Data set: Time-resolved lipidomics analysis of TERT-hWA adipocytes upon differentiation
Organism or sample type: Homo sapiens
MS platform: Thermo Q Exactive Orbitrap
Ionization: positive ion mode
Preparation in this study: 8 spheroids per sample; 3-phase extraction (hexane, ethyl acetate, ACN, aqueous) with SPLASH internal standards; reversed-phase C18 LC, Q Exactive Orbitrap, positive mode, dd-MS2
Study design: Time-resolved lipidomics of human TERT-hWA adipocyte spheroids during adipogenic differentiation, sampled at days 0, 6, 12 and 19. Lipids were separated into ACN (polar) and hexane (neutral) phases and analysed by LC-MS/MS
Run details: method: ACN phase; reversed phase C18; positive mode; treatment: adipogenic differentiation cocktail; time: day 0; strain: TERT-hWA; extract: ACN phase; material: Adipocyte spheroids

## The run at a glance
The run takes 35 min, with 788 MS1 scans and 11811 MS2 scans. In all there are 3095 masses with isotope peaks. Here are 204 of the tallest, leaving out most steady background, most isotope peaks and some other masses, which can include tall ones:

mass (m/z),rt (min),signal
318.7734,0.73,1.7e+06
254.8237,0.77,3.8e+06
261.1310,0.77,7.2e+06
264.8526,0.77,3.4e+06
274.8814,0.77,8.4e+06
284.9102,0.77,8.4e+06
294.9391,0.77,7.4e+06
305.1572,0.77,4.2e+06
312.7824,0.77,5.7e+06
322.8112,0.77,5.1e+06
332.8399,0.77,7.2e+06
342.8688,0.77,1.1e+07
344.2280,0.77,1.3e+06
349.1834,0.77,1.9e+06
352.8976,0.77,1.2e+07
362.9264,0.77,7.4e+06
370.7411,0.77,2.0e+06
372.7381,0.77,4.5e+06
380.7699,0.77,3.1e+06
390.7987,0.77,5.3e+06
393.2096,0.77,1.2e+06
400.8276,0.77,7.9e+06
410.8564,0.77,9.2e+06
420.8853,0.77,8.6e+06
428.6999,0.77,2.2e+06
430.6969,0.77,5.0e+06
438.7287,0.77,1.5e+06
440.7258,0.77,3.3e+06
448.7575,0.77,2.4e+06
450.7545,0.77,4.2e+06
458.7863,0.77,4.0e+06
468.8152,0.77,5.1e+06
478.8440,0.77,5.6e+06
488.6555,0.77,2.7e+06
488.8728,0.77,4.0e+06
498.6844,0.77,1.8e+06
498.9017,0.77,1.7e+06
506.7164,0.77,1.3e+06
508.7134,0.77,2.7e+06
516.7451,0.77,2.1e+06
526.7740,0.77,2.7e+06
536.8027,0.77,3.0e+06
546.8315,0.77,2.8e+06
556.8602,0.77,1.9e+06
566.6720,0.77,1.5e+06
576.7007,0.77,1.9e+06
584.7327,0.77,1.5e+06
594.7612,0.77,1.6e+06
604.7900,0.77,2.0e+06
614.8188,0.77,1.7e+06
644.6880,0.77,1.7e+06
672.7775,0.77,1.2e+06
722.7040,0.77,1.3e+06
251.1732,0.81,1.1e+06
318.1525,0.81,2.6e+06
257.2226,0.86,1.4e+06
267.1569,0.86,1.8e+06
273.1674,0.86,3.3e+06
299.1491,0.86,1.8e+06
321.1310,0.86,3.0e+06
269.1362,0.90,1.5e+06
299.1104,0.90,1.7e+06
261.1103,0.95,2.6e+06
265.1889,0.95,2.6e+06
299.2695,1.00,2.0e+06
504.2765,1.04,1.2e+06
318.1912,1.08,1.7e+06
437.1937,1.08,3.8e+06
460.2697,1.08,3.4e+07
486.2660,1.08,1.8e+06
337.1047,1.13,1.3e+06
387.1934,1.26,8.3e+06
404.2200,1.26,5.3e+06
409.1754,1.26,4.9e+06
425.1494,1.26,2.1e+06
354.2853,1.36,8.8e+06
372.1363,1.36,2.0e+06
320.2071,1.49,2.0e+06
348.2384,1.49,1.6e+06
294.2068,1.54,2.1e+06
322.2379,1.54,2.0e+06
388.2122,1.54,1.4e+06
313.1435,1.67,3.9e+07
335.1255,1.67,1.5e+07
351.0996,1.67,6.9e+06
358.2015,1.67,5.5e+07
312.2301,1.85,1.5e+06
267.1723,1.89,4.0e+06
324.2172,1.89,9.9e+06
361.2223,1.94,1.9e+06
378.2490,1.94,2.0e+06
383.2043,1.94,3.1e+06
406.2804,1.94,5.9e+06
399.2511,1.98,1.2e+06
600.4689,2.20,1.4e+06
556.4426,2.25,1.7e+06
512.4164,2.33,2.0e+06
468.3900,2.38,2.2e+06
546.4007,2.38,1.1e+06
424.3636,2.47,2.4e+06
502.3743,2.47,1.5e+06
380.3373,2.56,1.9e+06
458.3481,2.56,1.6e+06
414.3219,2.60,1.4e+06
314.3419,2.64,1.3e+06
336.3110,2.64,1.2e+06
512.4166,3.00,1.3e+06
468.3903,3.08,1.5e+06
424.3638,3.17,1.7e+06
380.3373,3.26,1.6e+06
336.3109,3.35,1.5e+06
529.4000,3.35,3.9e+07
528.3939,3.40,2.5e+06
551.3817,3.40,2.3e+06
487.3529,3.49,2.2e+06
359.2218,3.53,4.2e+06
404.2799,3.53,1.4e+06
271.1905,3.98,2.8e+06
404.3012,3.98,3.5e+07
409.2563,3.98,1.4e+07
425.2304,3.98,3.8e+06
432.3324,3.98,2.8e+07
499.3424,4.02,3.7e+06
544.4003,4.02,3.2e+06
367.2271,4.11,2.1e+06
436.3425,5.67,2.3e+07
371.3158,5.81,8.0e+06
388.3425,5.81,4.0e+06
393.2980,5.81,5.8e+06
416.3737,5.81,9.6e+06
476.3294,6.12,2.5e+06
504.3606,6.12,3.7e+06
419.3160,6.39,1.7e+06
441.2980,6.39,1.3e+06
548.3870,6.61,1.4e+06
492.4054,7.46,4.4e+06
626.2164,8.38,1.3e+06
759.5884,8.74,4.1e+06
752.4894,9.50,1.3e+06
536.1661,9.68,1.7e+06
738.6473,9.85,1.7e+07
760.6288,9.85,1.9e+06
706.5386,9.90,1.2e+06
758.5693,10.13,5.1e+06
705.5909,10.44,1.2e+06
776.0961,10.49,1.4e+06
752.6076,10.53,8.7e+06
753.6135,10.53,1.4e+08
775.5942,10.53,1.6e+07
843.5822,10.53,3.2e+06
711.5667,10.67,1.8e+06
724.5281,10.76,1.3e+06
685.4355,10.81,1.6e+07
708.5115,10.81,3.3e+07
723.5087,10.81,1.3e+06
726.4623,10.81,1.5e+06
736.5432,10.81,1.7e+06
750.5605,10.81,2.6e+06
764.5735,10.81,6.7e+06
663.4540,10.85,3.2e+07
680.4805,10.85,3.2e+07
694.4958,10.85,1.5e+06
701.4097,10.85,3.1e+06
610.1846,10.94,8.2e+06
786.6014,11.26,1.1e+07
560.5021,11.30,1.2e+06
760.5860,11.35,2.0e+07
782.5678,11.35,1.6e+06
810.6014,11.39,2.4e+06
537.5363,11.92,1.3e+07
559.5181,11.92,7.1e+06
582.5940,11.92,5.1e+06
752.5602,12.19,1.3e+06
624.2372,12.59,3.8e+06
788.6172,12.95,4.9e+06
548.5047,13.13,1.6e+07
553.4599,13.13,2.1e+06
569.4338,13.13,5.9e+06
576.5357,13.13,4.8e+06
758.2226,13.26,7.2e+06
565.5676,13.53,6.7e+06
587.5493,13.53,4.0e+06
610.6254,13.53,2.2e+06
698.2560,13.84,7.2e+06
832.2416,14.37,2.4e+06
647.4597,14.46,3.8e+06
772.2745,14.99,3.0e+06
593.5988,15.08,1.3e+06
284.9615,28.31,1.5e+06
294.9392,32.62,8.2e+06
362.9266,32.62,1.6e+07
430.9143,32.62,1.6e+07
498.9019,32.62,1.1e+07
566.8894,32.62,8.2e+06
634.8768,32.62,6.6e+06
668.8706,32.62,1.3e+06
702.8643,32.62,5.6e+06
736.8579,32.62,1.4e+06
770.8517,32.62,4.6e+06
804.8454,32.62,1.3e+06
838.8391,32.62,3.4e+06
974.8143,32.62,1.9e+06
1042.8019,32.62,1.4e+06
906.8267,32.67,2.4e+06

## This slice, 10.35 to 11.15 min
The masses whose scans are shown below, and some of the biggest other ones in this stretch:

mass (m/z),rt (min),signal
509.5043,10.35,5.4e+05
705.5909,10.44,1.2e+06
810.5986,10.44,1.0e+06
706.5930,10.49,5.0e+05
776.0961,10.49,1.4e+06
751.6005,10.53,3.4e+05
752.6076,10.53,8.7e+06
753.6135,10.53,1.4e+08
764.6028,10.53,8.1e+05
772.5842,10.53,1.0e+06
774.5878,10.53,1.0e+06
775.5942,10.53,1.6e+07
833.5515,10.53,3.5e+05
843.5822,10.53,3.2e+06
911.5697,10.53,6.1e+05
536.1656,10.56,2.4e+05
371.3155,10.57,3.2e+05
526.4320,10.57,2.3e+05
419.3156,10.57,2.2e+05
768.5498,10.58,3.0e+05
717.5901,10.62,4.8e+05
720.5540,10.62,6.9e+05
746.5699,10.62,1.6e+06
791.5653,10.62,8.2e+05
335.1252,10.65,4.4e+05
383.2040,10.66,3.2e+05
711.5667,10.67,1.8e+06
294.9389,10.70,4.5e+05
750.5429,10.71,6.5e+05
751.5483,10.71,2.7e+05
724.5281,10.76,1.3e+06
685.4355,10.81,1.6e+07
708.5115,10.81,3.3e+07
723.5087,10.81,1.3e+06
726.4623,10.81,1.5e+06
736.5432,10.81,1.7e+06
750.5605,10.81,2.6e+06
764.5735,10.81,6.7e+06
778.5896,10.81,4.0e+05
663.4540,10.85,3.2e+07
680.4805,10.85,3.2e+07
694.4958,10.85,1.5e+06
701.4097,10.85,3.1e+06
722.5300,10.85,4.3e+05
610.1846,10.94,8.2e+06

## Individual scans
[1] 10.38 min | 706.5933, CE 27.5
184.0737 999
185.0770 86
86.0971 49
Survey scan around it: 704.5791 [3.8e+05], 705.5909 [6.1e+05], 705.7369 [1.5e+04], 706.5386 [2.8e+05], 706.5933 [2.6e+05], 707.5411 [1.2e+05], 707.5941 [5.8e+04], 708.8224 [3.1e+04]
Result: Best ion formula, uncertain: C39H82N2O6P+. The selected precursor is its M+1 isotope peak. The spectrum may be mixed.

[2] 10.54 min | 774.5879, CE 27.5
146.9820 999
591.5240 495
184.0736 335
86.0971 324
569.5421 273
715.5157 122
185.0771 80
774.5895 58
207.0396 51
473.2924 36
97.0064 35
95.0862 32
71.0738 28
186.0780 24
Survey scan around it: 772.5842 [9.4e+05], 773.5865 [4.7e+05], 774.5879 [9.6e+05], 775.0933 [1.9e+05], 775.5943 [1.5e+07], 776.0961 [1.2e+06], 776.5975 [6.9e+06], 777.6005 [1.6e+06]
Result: Mass differences fit C3H9N to 715.5157. By mass alone: 86.0971 C5H12N+.

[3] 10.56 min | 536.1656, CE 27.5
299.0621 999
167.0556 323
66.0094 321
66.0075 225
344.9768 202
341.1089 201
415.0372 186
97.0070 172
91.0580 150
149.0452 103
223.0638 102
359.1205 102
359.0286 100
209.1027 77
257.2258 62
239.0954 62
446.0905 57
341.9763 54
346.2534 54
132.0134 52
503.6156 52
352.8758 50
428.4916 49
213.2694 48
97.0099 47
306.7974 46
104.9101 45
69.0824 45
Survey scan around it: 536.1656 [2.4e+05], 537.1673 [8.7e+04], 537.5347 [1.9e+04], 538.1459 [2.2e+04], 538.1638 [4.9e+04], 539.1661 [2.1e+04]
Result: Likely siloxane background ion. This scan alone may not settle the call.

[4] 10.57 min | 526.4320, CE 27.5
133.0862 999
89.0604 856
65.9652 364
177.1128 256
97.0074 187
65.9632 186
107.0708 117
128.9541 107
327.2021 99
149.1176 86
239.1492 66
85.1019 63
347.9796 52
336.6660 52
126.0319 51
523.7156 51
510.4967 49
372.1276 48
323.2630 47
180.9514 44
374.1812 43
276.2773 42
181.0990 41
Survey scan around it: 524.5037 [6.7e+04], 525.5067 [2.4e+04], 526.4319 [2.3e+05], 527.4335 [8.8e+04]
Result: Ion C27H60NO8+, likely [M+NH4]+ of C27H56O8; structure open. Class: Organooxygen compounds.
Assigned peaks:
- 85.1019 C6H13+
- 107.0708 C4H11O3+
- 149.1176 C7H17O3+
- 239.1492 C10H23O6+
- 327.2021 C14H31O8+
Chance of each structure for C27H56O8 [M+NH4]+:
- CCCCCCCCCCCCCOCCOCCOCCOCCOCCOCCOCCO, p=0.27
- CC(C)CCCCCCCCCCOCCOCCOCCOCCOCCOCCOCCO, p=0.07
- CCCCCCCCCCCC(C)OCCOCCOCCOCCOCCOCCOCCO (in silico), p=0.04
- none of these, p=0.62

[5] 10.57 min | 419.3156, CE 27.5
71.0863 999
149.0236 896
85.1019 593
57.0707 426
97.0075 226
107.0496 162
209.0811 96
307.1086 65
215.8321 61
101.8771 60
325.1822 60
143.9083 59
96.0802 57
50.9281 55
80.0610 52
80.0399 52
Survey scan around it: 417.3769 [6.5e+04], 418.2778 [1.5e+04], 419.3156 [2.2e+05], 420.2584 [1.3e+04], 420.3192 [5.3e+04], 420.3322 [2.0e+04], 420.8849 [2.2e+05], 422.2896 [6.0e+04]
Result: By mass alone: 107.0496 C7H7O+, 85.1019 C6H13+.

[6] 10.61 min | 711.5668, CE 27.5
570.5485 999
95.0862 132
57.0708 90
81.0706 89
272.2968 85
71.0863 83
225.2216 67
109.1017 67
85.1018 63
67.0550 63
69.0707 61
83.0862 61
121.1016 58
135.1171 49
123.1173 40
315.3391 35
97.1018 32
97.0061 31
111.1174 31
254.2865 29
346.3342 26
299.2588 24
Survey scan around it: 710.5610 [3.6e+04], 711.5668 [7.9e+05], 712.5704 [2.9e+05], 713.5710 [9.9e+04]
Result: Mass differences fit C2H8NO4P to 570.5485. By mass alone: 121.1016 C9H13+, 109.1017 C8H13+, 95.0862 C7H11+, 85.1018 C6H13+, 83.0862 C6H11+.

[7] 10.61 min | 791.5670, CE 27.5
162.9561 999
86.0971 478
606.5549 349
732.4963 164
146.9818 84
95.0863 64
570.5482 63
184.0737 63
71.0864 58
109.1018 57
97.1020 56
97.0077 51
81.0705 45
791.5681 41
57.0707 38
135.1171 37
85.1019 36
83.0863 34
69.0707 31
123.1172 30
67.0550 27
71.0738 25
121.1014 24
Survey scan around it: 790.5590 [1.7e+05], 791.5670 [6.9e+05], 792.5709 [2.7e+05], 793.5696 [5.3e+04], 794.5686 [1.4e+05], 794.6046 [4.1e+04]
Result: By mass alone: 109.1018 C8H13+, 86.0971 C5H12N+.

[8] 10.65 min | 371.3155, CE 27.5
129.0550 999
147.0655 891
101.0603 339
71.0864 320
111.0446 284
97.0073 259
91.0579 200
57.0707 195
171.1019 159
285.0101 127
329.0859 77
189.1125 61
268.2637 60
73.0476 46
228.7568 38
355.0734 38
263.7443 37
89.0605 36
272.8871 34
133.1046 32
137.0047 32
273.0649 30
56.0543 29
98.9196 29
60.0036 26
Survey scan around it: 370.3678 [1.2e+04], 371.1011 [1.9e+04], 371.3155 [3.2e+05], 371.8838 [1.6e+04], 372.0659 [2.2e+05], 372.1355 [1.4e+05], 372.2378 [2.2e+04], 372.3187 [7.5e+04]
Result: [M+H]+ of C22H42O4; best candidate, uncertain: Di(2-ethylhexyl) adipate, CCCCC(CC)COC(=O)CCCCC(=O)OCC(CC)CCCC.
Assigned peaks:
- 57.0707 C4H9+
- 71.0864 C5H11+
- 101.0603 C5H9O2+
- 111.0446 C6H7O2+
- 129.0550 C6H9O3+
- 147.0655 C6H11O4+
- 171.1019 C9H15O3+
- 189.1125 C9H17O4+
Chance of each structure for C22H42O4 [M+H]+:
- Di(2-ethylhexyl) adipate, CCCCC(CC)COC(=O)CCCCC(=O)OCC(CC)CCCC, p=0.66
- Dioctyl adipate, CCCCCCCCOC(=O)CCCCC(=O)OCCCCCCCC, p=0.08
- none of these, p=0.26

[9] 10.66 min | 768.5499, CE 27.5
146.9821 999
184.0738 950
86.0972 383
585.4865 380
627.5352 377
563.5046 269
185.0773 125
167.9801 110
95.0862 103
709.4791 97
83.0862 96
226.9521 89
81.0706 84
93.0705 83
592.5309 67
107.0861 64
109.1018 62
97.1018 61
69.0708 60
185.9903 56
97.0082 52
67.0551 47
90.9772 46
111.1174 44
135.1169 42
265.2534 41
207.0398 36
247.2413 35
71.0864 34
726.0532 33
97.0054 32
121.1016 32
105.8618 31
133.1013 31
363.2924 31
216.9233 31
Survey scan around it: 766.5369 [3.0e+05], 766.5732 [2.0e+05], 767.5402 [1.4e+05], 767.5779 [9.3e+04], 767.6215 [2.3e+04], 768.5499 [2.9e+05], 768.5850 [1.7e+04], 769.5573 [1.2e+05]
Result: Best ion formula, uncertain: C41H80NNaO8P+. This ion alone may not settle the call.
Assigned peaks:
- 67.0551 C5H7+
- 69.0708 C5H9+
- 81.0706 C6H9+
- 83.0862 C6H11+
- 86.0972 C5H12N+
- 93.0705 C7H9+
- 95.0862 C7H11+
- 97.1018 C7H13+
- 107.0861 C8H11+
- 109.1018 C8H13+
- 111.1174 C8H15+
- 135.1169 C10H15+
- 146.9821 C2H5NaO4P+
- 265.2534 C18H33O+
- 563.5046 C36H67O4+
- 585.4865 C36H66NaO4+
- 592.5309 C37H70NO4+
- 627.5352 C39H72NaO4+
- 709.4791 C38H71NaO8P+ (loss of C3H9N)

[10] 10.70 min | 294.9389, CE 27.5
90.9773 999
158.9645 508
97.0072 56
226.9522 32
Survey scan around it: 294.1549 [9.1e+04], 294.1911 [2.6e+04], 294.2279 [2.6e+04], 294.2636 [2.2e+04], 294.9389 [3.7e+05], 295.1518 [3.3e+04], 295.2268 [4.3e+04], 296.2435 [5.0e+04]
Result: Likely salt cluster ion.

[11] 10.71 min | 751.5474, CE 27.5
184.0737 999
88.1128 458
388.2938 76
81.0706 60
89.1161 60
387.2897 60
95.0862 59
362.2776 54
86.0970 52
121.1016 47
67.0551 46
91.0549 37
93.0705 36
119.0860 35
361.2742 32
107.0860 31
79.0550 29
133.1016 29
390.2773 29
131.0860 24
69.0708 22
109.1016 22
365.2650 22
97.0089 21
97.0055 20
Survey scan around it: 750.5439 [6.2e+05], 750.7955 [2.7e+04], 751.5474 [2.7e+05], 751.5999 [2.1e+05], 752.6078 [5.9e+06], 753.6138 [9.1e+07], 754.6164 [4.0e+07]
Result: Best ion formula, uncertain: C43H77NO7P+. Class: Glycerophospholipids. The selected precursor is its M+1 isotope peak.

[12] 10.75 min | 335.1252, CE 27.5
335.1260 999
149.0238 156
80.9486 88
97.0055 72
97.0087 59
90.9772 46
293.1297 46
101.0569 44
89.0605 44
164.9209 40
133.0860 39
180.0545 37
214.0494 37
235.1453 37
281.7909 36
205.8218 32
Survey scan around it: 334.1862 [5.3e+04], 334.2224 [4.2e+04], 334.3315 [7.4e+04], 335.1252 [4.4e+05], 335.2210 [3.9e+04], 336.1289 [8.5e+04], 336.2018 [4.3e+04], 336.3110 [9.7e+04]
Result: The ion is C19H20NaO4+. This ion alone may not settle the call.

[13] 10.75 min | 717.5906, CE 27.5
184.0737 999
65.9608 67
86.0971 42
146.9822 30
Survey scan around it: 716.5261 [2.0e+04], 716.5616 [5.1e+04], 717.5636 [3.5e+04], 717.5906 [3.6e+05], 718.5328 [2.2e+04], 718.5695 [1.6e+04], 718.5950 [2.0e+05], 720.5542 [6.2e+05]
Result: A weak lead: SM 35:1;O2, C40H82N2O6P, [M]+.
Assigned peaks:
- 86.0971 C5H12N+
- 184.0737 C5H15NO4P+

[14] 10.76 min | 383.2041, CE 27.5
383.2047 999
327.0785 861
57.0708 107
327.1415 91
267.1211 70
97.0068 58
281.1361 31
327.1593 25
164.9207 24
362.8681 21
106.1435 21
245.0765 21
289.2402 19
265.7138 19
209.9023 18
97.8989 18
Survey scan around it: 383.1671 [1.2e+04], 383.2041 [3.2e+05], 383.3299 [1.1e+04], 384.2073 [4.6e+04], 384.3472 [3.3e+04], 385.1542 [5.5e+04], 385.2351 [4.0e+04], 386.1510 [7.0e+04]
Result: The ion is C18H32NaO7+.

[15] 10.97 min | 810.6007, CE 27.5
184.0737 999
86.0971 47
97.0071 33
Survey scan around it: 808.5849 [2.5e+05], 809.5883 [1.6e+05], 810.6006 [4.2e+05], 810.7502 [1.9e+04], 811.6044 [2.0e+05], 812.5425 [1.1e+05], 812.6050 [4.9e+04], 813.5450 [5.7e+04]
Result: [M+H]+ of PC 38:4, C46H84NO8P (rule-based lipid annotation).
Assigned peaks:
- 86.0971 C5H12N+
- 184.0737 C5H15NO4P+

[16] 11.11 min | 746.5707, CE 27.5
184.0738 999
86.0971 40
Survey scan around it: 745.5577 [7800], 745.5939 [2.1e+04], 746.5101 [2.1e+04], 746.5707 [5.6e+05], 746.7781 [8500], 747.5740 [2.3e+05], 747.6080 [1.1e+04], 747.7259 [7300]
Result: Ion C41H81NO8P+, likely [M+H]+ of C41H80NO8P; structure open.
Assigned peaks:
- 184.0738 C5H15NO4P+

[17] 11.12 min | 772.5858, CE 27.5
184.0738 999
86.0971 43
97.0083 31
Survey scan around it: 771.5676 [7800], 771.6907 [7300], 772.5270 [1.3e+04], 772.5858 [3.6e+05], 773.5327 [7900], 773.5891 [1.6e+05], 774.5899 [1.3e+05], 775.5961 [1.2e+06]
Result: The ion is C43H83NO8P+.
Assigned peaks:
- 86.0971 C5H12N+
- 184.0738 C5H15NO4P+

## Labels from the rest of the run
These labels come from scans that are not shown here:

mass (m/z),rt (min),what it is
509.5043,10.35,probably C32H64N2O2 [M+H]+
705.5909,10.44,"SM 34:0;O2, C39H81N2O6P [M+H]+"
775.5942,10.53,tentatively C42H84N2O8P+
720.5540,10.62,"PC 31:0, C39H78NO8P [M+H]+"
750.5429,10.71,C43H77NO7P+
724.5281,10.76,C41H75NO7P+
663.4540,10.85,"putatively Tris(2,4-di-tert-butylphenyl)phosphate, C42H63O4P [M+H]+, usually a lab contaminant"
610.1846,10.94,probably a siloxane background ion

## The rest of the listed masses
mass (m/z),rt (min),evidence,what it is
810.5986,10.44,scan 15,"PC 38:4, C46H84NO8P [M+H]+"
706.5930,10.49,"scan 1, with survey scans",probably an isotope peak of 705.5909
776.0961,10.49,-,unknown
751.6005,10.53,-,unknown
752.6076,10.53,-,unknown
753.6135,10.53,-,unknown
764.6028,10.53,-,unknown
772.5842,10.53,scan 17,C43H83NO8P+
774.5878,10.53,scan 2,unknown
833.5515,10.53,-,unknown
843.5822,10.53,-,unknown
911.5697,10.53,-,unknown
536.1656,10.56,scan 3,probably a siloxane background ion
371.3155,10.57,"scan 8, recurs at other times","tentatively Di(2-ethylhexyl) adipate, C22H42O4 [M+H]+, usually a lab contaminant (perhaps background, or a peak's tail)"
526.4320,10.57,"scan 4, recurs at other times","probably C27H56O8 [M+NH4]+ (perhaps background, or a peak's tail)"
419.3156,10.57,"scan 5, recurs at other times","unknown (perhaps background, or a peak's tail)"
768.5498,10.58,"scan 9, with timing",probably [M+Na]+ of the molecule that gives 746.5699 (C41H80NO8P)
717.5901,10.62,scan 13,"tentatively SM 35:1;O2, C40H82N2O6P [M]+"
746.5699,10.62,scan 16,probably C41H80NO8P [M+H]+
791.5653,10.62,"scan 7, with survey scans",probably an isotope peak of 790.5588
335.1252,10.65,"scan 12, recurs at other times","probably C19H20NaO4+ (perhaps background, or a peak's tail)"
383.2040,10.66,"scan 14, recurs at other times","probably C18H32NaO7+ (perhaps background, or a peak's tail)"
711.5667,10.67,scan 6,unknown
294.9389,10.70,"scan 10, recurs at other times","probably a salt cluster ion (perhaps background, or a peak's tail)"
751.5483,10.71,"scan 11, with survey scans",probably an isotope peak of 750.5429
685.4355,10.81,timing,"probably [M+Na]+ of the molecule that gives 663.4540 (putatively Tris(2,4-di-tert-butylphenyl)phosphate), usually a lab contaminant"
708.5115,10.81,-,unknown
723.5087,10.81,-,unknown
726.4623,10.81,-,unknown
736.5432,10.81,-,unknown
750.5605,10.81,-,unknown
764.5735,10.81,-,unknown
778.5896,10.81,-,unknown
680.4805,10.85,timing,"probably [M+NH4]+ of the molecule that gives 663.4540 (putatively Tris(2,4-di-tert-butylphenyl)phosphate), usually a lab contaminant"
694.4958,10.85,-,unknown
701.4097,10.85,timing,"probably [M+K]+ of the molecule that gives 663.4540 (putatively Tris(2,4-di-tert-butylphenyl)phosphate), usually a lab contaminant"
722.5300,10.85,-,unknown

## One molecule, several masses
- At 10.62 min, 2 masses probably come from one molecule, C41H80NO8P: 746.5699 [M+H]+ and 768.5498 [M+Na]+.
- At 10.85 min, 4 masses probably come from one molecule, putatively Tris(2,4-di-tert-butylphenyl)phosphate (C42H63O4P), usually a lab contaminant: 663.4540 [M+H]+, 685.4355 [M+Na]+, 680.4805 [M+NH4]+ and 701.4097 [M+K]+.